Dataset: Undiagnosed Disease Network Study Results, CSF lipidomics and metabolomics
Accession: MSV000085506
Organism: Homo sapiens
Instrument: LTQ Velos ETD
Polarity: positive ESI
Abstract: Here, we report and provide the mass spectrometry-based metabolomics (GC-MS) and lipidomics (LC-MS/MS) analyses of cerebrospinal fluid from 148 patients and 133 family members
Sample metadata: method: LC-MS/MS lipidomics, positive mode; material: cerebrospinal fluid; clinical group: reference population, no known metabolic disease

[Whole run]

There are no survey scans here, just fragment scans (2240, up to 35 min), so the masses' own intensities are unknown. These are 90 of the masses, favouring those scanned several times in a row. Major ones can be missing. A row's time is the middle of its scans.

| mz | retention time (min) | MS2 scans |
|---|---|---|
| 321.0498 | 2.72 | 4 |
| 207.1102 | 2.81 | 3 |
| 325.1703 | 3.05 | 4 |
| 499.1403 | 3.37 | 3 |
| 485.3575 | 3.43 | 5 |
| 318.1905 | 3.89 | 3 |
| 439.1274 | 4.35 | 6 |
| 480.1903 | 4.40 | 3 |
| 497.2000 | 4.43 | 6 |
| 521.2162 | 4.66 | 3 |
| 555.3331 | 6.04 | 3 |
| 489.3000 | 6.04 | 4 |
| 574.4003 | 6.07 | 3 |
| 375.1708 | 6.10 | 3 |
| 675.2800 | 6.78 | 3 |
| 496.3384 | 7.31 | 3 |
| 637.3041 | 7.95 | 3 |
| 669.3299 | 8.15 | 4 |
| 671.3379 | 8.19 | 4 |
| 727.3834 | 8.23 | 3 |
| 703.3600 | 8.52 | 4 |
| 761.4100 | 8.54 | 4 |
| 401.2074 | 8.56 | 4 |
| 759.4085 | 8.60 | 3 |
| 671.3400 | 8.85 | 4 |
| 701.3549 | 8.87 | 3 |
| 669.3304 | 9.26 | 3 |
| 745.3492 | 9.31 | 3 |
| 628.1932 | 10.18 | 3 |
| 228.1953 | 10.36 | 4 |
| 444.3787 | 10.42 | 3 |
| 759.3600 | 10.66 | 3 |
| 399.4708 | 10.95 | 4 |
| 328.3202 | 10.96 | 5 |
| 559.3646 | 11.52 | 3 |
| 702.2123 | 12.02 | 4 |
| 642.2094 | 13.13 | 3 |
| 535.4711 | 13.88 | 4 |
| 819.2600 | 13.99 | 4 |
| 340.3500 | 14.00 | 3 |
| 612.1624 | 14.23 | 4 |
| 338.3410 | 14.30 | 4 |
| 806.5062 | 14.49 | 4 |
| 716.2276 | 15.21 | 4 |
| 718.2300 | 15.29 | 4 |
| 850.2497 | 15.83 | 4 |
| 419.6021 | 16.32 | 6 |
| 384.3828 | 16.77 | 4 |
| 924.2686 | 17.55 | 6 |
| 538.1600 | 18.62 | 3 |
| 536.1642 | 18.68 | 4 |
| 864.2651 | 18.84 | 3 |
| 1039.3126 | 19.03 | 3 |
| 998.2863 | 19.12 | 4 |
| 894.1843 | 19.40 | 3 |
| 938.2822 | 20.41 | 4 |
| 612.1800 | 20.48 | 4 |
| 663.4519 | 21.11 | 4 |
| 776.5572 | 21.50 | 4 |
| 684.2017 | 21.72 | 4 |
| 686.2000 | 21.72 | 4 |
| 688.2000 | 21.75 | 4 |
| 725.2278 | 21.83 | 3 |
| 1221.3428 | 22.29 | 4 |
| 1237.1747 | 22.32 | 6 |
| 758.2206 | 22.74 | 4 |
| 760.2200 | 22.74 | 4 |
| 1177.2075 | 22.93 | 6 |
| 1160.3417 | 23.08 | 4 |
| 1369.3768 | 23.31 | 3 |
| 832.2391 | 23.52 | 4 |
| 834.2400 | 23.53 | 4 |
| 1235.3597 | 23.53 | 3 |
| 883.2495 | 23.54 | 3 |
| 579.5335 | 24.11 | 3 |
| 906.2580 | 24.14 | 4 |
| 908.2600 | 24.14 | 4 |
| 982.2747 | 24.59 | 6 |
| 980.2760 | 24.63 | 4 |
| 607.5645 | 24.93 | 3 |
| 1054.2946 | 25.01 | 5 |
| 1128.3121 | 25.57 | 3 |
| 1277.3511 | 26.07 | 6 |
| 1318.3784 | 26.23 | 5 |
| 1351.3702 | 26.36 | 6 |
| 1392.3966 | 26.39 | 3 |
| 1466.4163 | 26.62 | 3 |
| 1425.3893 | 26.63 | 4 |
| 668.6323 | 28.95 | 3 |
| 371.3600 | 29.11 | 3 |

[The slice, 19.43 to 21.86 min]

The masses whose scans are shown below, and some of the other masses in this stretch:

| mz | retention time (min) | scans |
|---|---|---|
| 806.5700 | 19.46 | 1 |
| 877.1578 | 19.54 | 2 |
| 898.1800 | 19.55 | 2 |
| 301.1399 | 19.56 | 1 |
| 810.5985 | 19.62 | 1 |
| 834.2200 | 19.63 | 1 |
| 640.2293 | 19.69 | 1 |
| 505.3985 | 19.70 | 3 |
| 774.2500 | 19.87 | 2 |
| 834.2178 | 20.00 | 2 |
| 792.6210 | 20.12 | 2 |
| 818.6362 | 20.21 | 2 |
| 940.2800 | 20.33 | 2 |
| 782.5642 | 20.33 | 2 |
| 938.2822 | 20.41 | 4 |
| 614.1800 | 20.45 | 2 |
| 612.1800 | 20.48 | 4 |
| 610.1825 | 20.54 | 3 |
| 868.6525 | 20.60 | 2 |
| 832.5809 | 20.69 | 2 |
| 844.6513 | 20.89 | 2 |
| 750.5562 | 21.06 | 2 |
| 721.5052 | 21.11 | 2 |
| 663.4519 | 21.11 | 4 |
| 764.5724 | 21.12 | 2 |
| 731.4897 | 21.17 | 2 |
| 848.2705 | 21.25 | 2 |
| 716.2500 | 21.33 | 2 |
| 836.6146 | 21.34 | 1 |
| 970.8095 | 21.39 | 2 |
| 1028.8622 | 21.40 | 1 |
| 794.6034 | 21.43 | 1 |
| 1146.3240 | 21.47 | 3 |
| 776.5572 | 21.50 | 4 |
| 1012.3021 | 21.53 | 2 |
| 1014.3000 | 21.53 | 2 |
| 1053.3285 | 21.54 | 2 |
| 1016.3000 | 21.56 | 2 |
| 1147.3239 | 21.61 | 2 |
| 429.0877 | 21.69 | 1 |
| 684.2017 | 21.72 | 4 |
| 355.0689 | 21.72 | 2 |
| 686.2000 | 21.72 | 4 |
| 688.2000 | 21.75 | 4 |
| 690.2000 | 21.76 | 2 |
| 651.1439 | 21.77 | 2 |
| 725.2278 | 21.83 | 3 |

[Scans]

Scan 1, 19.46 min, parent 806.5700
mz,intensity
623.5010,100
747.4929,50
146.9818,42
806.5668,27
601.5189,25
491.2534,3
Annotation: Best ion formula, uncertain: C46H81NO8P+. A better scan would help confirm this.
Peaks: 601.5189: C39H69O4+; 747.4929: C43H72O8P+ loss of C3H9N; 806.5668: C46H81NO8P+ (precursor)

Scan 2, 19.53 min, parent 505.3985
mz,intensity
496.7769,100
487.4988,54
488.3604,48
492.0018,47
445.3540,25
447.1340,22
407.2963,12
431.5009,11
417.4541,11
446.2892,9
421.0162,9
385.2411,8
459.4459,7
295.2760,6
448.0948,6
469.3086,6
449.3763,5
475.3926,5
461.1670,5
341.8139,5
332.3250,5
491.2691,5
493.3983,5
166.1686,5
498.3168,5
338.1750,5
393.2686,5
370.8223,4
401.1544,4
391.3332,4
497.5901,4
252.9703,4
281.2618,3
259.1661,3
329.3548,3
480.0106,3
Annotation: Best ion formula, uncertain: C30H53N2O4+. A better scan would help confirm this.

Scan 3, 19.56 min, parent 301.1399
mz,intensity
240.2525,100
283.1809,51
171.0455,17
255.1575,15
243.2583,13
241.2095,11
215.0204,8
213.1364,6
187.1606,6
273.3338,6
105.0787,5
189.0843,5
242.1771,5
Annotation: Ion formula C16H22NaO4+; adduct and structure open. Another ion of the same compound would help confirm this.

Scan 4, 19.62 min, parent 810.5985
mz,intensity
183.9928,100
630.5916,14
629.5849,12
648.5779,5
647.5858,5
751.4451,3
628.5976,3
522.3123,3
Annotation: Best ion formula, uncertain: C46H85NO8P+. Likely class: Glycerophospholipids.
Peaks: 183.9928: C7H5O4P+•; 629.5849: C42H77O3+

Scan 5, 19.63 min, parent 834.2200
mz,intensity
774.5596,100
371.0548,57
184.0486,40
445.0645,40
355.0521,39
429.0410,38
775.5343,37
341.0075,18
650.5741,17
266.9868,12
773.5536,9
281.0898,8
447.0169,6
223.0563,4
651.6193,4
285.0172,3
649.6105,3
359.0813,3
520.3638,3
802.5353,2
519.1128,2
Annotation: Reads as siloxane background ion. A better scan would help confirm this.

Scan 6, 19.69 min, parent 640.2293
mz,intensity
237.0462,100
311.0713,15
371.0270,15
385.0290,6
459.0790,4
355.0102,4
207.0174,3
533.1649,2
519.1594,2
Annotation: Ranked ion formulas (unconfirmed): C30H37F3N3O7S+ 0.25.

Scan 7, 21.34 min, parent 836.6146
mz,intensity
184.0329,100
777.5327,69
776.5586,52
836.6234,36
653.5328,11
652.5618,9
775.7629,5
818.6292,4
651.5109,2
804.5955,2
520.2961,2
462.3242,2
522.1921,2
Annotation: Best ion formula, uncertain: C48H87NO8P+. A better scan would help confirm this.

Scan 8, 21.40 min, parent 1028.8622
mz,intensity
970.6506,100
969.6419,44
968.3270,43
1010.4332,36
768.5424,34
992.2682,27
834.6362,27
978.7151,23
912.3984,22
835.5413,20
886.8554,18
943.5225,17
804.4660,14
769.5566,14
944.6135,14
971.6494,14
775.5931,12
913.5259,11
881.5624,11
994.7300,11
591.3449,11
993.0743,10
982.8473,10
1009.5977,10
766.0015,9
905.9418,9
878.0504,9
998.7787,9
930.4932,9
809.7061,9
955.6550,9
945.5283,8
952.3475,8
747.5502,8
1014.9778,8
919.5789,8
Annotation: Best ion formula, uncertain: C67H114NO6+. Some main peaks are unassigned, so the spectrum may be mixed.

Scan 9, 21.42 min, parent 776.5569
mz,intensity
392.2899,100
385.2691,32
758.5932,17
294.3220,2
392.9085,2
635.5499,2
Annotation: Best ion formula, uncertain: C45H79NO7P+. A better scan would help confirm this.

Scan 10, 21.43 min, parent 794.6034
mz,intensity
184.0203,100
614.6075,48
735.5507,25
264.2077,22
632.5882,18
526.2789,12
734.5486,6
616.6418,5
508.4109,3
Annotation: Best ion formula, uncertain: C46H85NO7P+.

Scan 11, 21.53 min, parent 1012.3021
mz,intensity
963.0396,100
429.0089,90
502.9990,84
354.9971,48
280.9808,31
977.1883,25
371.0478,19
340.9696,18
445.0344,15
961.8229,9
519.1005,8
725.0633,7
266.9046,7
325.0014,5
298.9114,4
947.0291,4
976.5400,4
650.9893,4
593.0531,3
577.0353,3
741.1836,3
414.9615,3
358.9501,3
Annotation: Reads as siloxane background ion. A better scan would help confirm this.

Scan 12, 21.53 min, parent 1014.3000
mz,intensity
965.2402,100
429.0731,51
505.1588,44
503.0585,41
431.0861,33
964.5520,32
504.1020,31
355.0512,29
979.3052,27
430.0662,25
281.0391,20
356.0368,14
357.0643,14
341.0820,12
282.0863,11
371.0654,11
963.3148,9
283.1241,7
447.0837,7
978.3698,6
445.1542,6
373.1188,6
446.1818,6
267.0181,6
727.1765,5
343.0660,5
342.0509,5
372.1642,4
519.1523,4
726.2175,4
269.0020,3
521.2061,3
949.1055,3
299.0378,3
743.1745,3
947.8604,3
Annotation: Reads as siloxane background ion. A better scan would help confirm this.

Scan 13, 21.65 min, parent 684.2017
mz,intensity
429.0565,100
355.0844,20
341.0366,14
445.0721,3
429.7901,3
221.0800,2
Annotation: Reads as siloxane background ion. A better scan would help confirm this.

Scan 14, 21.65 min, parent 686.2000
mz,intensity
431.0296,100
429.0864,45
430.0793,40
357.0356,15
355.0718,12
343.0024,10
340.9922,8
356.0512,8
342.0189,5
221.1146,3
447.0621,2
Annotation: Reads as siloxane background ion. A better scan would help confirm this.

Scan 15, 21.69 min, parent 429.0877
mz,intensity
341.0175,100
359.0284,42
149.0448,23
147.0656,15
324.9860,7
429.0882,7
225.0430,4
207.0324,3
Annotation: Reads as siloxane background ion.

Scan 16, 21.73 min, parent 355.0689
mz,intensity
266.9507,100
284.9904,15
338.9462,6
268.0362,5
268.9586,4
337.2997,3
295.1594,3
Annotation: Reads as inorganic or metal-containing ion.

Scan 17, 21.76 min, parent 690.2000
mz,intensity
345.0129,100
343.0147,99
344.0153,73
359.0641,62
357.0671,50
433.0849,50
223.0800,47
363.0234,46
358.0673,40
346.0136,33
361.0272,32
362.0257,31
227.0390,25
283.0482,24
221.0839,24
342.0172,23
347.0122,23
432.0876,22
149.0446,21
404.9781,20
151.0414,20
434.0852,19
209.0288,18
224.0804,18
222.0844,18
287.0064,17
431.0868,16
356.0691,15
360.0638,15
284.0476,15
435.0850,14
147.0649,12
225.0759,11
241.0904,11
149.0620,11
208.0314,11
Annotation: Small ions: 149.0446 C5H9O5+, 147.0649 C6H11O4+.

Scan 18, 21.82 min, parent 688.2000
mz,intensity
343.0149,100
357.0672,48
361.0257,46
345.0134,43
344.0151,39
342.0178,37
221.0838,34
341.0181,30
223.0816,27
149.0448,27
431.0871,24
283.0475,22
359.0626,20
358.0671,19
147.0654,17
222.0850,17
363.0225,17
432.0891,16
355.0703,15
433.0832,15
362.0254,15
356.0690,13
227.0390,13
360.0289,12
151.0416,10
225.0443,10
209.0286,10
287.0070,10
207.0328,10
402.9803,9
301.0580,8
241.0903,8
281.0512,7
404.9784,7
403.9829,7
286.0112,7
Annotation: Small ions: 149.0448 C5H9O5+, 147.0654 C6H11O4+.

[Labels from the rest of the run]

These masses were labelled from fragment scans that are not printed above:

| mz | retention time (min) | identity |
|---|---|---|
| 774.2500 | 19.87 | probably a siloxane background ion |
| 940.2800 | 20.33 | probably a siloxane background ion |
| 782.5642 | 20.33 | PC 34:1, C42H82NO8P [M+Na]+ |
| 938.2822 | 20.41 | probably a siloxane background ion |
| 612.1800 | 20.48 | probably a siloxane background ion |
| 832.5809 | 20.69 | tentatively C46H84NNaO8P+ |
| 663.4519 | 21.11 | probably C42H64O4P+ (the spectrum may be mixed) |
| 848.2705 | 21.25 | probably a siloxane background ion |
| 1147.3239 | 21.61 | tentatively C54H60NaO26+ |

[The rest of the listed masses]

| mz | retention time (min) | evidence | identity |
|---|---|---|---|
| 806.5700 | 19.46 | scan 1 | tentatively C46H81NO8P+ |
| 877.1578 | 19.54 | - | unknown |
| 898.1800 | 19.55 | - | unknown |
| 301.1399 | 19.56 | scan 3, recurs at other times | probably C16H22NaO4+ (perhaps background, or a peak's tail) |
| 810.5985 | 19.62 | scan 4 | tentatively C46H85NO8P+ |
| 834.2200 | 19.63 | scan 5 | probably a siloxane background ion |
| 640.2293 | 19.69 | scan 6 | unknown |
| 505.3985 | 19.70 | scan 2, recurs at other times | tentatively C30H53N2O4+ (perhaps background, or a peak's tail) |
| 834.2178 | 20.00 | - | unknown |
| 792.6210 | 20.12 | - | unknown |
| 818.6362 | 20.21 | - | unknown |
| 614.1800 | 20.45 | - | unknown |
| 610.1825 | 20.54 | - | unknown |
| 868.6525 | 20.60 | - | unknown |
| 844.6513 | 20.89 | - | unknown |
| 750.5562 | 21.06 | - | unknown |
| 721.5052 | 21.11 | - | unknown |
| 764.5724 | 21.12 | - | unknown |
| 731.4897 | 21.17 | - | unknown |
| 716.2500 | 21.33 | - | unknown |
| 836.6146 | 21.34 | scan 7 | tentatively C48H87NO8P+ |
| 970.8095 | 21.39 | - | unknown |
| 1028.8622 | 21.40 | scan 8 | tentatively C67H114NO6+ (the spectrum may be mixed) |
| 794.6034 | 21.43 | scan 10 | tentatively C46H85NO7P+ |
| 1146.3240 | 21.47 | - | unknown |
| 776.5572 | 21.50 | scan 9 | tentatively C45H79NO7P+ |
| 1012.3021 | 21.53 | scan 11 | probably a siloxane background ion |
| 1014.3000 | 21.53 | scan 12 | probably a siloxane background ion |
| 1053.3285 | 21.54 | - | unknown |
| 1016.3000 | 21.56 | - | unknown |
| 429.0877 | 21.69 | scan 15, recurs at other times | probably a siloxane background ion (perhaps background, or a peak's tail) |
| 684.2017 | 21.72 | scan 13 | probably a siloxane background ion |
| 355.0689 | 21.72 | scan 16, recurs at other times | probably an inorganic or metal-containing ion (perhaps background, or a peak's tail) |
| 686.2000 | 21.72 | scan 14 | probably a siloxane background ion |
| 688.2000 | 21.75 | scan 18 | unknown |
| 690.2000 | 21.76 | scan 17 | unknown |
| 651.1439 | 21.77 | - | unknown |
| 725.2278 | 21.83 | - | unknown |